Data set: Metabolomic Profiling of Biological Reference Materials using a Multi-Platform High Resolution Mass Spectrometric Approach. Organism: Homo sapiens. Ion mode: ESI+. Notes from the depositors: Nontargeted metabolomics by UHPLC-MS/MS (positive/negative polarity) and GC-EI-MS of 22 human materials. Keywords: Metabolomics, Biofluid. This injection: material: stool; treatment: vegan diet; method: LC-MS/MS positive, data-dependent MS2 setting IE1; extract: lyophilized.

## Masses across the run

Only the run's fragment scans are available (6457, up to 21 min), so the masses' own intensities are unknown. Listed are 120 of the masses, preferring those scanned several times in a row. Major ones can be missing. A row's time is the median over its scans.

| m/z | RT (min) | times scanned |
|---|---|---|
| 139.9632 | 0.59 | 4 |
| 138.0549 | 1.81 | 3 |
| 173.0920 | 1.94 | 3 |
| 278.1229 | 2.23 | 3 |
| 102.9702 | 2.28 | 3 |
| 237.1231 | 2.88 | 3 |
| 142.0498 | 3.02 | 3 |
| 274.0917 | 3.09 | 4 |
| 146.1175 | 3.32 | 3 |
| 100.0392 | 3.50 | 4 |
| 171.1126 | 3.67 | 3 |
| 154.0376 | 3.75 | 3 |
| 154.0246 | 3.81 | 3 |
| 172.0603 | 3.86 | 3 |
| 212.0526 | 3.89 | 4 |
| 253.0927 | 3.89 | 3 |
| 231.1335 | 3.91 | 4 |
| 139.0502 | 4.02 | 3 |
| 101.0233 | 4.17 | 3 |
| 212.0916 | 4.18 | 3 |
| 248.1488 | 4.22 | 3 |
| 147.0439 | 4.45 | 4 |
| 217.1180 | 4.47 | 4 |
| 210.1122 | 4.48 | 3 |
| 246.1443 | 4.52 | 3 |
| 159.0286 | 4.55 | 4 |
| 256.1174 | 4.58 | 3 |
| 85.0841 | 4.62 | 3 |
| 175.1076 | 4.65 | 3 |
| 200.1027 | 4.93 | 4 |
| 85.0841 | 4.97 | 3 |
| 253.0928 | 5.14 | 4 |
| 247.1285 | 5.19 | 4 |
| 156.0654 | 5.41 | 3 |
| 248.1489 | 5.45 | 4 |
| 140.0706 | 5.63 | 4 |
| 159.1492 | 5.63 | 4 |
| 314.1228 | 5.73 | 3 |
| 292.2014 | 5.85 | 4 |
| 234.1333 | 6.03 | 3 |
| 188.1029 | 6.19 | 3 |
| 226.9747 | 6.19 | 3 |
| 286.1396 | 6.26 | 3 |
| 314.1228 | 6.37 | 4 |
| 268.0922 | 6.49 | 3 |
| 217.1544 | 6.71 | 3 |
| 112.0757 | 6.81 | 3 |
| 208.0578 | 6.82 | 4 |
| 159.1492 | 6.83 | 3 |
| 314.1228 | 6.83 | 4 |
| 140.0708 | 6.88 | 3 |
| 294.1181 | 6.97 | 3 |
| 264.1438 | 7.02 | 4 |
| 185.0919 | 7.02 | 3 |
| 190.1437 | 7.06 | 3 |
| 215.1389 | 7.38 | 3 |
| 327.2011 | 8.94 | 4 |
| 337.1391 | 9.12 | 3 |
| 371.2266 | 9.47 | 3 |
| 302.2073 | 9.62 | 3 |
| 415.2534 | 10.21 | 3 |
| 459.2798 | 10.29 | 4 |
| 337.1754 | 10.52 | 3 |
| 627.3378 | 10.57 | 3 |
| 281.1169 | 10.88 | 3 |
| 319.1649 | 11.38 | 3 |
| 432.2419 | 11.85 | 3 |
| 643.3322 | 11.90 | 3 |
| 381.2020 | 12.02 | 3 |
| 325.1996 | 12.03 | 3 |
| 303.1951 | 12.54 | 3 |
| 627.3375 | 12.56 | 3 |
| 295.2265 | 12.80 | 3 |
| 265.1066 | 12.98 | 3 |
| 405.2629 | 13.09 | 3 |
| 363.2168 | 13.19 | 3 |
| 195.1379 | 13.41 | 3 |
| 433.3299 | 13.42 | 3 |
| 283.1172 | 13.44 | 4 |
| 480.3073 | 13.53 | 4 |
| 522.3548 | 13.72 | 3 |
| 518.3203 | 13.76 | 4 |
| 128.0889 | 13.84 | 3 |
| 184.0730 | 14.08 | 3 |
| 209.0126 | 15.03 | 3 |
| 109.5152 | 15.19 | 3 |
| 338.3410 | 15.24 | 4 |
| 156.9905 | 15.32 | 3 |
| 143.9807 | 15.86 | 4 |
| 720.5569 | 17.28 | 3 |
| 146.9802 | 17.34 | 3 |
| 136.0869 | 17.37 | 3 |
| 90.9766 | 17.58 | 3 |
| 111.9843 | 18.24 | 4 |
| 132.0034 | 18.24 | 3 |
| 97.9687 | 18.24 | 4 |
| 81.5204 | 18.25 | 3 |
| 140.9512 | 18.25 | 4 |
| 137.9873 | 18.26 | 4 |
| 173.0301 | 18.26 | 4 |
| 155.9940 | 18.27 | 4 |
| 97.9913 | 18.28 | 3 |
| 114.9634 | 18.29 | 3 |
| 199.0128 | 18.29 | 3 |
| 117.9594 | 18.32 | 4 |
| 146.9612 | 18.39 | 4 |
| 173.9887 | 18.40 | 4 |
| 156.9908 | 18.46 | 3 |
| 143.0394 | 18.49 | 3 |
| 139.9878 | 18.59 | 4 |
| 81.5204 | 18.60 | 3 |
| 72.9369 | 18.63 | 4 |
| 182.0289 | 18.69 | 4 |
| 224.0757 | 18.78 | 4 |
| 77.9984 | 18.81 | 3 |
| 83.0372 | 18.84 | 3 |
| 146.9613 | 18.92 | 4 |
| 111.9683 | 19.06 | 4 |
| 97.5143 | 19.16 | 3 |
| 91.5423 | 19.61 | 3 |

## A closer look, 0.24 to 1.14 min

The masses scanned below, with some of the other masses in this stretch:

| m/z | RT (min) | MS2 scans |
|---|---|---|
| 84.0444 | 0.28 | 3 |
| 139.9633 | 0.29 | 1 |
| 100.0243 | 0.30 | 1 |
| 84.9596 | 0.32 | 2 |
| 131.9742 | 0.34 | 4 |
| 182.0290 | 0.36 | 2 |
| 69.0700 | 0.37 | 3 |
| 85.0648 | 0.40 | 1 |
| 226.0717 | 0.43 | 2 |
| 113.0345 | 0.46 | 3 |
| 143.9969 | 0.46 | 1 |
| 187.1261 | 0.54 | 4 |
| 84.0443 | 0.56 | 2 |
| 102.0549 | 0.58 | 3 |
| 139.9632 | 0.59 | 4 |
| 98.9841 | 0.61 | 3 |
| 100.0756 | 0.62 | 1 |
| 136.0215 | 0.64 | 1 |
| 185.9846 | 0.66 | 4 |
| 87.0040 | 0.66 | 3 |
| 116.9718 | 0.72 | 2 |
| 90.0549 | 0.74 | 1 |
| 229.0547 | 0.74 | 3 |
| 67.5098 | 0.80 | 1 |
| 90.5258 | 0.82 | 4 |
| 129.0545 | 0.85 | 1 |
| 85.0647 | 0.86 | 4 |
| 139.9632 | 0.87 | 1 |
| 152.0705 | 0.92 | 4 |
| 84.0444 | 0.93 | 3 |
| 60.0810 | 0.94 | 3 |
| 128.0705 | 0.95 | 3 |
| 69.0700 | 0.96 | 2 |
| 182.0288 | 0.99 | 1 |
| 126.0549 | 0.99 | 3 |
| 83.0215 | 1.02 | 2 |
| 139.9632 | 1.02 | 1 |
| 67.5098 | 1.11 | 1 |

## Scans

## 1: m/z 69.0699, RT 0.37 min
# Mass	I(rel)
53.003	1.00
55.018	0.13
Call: The ion is C5H9+. This ion alone may not settle the call.

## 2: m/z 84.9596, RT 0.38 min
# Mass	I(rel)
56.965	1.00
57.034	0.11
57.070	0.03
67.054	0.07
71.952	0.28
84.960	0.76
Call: Mass differences fit CO to 56.965. Formula: undetermined. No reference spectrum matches.

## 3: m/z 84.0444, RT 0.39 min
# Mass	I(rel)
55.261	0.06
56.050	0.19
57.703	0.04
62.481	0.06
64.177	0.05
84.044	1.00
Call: The ion is C4H6NO+. This scan alone may not settle the call.

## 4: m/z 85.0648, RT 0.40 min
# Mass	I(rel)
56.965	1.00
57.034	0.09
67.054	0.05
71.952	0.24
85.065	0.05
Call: Ion C5H9O+, likely [M+H]+ of C5H8O; structure open.

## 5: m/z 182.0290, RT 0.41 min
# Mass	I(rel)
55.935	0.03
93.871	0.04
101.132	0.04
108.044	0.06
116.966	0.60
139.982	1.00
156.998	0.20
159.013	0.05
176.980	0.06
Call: Likely inorganic or metal-containing ion. (p = 0.80)

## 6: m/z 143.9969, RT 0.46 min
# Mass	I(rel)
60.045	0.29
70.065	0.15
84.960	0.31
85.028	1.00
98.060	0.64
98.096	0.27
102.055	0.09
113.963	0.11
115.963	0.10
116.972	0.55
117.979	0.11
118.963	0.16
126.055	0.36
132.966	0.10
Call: Formula: undetermined. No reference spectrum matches.

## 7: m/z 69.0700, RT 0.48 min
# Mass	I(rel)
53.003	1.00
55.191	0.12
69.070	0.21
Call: Tentative composition C5H9+. This scan alone may not settle the call.

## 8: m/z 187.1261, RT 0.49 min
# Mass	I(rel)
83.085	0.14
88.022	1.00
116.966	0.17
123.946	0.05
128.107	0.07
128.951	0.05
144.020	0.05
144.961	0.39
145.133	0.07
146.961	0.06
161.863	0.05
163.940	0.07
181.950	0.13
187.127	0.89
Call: By mass alone: 83.085 C6H11+. Formula: undetermined. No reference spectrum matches.

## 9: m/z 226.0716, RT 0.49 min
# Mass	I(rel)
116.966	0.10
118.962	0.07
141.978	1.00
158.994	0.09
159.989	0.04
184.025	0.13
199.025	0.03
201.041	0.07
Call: Mass differences fit C3H6 to 184.025. Ranked ion formulas (unconfirmed): C11H16NS2+, score 0.44. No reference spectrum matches.

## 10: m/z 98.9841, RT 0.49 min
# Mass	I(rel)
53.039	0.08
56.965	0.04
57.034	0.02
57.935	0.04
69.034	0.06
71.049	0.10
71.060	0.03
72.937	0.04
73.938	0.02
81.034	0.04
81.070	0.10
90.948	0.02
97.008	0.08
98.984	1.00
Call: Formula: undetermined. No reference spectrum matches.

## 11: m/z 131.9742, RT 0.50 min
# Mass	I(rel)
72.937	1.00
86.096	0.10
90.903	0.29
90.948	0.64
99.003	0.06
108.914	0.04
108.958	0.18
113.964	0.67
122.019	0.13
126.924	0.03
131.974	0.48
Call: Likely inorganic or metal-containing ion. (p = 0.80)

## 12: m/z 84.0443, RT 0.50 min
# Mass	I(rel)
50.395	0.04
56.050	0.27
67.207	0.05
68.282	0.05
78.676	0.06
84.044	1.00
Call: Ion C4H6NO+, likely [M+H]+ of C4H5NO; structure open. This scan alone may not settle the call. (p = 0.80).
Assigned peaks:
84.044 = precursor
56.050 = C3H6N+

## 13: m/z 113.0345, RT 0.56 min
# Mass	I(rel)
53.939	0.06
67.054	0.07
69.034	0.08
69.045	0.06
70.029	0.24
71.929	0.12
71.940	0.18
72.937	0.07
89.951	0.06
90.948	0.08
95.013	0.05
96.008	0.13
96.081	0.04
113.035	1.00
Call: Ion C4H5N2O2+, likely [M+H]+ of C4H4N2O2; structure open.

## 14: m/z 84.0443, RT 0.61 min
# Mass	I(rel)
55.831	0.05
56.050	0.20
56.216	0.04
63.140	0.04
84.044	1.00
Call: Ion C4H6NO+, likely [M+H]+ of C4H5NO; structure open. This scan alone may not settle the call. (p = 0.77).
Assigned peaks:
84.044 = precursor
56.050 = C3H6N+

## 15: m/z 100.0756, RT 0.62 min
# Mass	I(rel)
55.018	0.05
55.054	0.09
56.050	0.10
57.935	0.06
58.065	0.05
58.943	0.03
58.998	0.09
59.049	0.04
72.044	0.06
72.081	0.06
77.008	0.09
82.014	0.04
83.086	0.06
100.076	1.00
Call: The ion is C5H10NO+.

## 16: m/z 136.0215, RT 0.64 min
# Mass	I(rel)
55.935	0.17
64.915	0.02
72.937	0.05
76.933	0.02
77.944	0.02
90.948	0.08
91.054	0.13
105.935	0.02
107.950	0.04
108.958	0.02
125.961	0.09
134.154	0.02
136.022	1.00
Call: Likely inorganic or metal-containing ion. (p = 0.80)

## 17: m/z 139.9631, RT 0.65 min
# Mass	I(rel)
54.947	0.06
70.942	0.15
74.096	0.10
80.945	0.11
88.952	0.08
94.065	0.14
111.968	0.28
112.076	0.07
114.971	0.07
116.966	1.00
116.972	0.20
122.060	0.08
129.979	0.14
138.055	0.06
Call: Likely inorganic or metal-containing ion. (p = 0.80)

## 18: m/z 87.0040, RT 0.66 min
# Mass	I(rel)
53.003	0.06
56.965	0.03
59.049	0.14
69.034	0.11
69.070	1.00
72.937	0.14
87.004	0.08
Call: Formula: undetermined. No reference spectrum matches.

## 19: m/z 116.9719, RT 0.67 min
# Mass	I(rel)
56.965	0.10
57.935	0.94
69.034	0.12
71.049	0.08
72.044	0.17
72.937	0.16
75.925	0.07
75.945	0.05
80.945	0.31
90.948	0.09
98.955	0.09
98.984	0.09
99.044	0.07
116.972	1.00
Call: Likely inorganic or metal-containing ion. (p = 0.80)

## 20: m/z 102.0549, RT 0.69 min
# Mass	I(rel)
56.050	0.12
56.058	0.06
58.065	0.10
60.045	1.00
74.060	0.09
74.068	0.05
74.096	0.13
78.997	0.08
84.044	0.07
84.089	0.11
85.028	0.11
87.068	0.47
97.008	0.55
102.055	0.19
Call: The ion is C4H8NO2+.

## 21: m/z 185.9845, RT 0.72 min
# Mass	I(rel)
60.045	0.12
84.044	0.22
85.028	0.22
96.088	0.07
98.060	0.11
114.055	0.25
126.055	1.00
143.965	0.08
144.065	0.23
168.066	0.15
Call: Formula: undetermined. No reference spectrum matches.

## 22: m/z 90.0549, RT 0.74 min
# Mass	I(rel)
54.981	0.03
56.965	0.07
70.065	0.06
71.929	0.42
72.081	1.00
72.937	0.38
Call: Tentative composition C3H8NO2+. Some main peaks are unassigned, so the spectrum may be mixed.

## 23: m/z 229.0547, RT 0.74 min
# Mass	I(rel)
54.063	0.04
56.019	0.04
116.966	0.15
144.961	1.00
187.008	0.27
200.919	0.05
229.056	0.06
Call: Mass differences fit C3H6 to 187.008. Ranked ion formulas (unconfirmed): C12H15Cl2+, score 0.10. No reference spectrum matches.

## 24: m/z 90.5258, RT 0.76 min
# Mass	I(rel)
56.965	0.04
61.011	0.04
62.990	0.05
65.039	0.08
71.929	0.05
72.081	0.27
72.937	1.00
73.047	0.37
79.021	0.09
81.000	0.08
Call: Formula: undetermined. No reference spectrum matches.

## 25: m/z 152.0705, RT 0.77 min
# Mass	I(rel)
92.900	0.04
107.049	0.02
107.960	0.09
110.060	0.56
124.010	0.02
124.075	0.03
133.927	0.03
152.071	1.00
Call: Likely Acetaminophen, CC(=O)Nc1ccc(O)cc1 (C8H9NO2, [M+H]+). (p = 0.72).
Candidates for C8H9NO2 [M+H]+, with the chance of each:
Acetaminophen, CC(=O)Nc1ccc(O)cc1 72%
not listed 28%
Assigned peaks:
152.071 = precursor
124.075 = C7H10NO+
110.060 = C6H8NO+

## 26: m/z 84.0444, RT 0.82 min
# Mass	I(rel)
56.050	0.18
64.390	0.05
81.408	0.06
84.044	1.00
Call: Ion C4H6NO+, likely [M+H]+ of C4H5NO; structure open. This scan alone may not settle the call. (p = 0.84).
Candidates for C4H5NO [M+H]+, with the chance of each:
3-methylideneazetidin-2-one, C=C1CNC1=O 7%
allyl isocyanate, C=CCN=C=O 4%
3-ethenylaziridin-2-one, C=CC1NC1=O 3%
not listed 86%
Assigned peaks:
84.044 = precursor
56.050 = C3H6N+

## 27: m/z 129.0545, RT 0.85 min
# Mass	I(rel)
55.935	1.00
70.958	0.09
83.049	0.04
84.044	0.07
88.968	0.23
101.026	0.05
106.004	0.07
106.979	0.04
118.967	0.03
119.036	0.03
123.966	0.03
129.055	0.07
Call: Tentative composition C6H9O3+.

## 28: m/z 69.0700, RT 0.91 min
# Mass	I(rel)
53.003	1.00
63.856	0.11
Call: Tentative composition C5H9+. This scan alone may not settle the call.

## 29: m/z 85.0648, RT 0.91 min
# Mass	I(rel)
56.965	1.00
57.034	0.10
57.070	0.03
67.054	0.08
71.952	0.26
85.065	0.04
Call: Ion C5H9O+, likely [M+H]+ of C5H8O; structure open. Some main peaks are unassigned, so the spectrum may be mixed.

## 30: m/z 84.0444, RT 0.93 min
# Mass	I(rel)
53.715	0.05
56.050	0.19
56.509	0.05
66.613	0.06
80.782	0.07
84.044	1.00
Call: The ion is C4H6NO+. This scan alone may not settle the call.

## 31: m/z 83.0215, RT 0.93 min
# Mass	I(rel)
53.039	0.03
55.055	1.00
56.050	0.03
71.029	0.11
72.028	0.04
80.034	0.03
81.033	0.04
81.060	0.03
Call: Tentative composition CH4N2NaO+. Some main peaks are unassigned, so the spectrum may be mixed.

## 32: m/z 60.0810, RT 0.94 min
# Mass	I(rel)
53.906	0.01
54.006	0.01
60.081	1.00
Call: Tentative composition C3H10N+. May be an in-source fragment.

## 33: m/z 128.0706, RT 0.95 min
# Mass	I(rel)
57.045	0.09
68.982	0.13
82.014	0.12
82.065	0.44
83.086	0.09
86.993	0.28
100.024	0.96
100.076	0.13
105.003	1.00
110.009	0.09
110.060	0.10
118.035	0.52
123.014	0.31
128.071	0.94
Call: Tentative composition C6H10NO2+. Some main peaks are unassigned, so the spectrum may be mixed.

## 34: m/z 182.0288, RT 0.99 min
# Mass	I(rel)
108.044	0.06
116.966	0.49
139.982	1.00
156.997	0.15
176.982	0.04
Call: Likely inorganic or metal-containing ion. (p = 0.80)

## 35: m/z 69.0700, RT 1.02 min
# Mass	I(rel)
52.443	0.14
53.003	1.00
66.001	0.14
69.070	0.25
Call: Tentative composition C5H9+. This scan alone may not settle the call.

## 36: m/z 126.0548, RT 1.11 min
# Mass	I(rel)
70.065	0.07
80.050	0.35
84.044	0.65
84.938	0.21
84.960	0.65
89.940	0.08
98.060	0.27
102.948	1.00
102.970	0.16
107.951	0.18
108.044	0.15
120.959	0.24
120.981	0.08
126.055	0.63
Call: The ion is C6H8NO2+.

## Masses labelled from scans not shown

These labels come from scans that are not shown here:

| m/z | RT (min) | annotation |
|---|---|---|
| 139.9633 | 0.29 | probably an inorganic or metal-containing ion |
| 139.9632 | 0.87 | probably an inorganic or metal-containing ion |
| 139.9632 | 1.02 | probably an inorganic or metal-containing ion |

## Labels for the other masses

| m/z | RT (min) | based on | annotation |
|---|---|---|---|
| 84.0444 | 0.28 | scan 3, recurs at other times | probably C4H6NO+ (perhaps background, or a peak's tail) |
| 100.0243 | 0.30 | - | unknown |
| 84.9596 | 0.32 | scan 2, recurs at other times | unknown (perhaps background, or a peak's tail) |
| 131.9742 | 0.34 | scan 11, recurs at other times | probably an inorganic or metal-containing ion (perhaps background, or a peak's tail) |
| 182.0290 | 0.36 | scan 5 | probably an inorganic or metal-containing ion |
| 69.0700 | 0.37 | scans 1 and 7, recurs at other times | probably C5H9+ (perhaps background, or a peak's tail) |
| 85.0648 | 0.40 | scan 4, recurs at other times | probably C5H8O [M+H]+ (perhaps background, or a peak's tail) |
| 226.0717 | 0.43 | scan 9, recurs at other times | unknown (perhaps background, or a peak's tail) |
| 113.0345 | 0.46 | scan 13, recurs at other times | probably C4H4N2O2 [M+H]+ (perhaps background, or a peak's tail) |
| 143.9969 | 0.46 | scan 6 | unknown |
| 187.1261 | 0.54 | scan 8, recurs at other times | unknown (perhaps background, or a peak's tail) |
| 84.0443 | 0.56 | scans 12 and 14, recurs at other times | probably C4H5NO [M+H]+ (perhaps background, or a peak's tail) |
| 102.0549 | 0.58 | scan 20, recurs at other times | probably C4H8NO2+ (perhaps background, or a peak's tail) |
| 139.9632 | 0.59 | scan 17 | probably an inorganic or metal-containing ion |
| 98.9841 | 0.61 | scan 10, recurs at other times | unknown (perhaps background, or a peak's tail) |
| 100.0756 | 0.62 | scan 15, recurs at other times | probably C5H10NO+ (perhaps background, or a peak's tail) |
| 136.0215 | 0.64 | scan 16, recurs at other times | probably an inorganic or metal-containing ion (perhaps background, or a peak's tail) |
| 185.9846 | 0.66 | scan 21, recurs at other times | unknown (perhaps background, or a peak's tail) |
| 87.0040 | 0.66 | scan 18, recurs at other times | unknown (perhaps background, or a peak's tail) |
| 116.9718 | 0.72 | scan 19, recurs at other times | probably an inorganic or metal-containing ion (perhaps background, or a peak's tail) |
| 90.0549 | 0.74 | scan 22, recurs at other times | tentatively C3H8NO2+ (the spectrum may be mixed) (perhaps background, or a peak's tail) |
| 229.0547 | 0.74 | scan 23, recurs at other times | unknown (perhaps background, or a peak's tail) |
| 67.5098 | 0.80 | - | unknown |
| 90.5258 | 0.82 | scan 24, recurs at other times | unknown (perhaps background, or a peak's tail) |
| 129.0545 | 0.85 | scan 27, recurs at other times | tentatively C6H9O3+ (perhaps background, or a peak's tail) |
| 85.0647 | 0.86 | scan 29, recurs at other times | probably C5H8O [M+H]+ (the spectrum may be mixed) (perhaps background, or a peak's tail) |
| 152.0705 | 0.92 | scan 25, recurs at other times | likely Acetaminophen, C8H9NO2 [M+H]+ (perhaps background, or a peak's tail) |
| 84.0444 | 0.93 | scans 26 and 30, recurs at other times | probably C4H5NO [M+H]+ (perhaps background, or a peak's tail) |
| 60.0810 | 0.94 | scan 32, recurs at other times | tentatively C3H10N+ (perhaps background, or a peak's tail) |
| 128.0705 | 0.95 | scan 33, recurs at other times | tentatively C6H10NO2+ (the spectrum may be mixed) (perhaps background, or a peak's tail) |
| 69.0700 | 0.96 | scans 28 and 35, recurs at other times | tentatively C5H9+ (perhaps background, or a peak's tail) |
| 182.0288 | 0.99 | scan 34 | probably an inorganic or metal-containing ion |
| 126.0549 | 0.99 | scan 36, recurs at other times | probably C6H8NO2+ (perhaps background, or a peak's tail) |
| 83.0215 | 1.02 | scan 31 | tentatively CH4N2NaO+ (the spectrum may be mixed) |
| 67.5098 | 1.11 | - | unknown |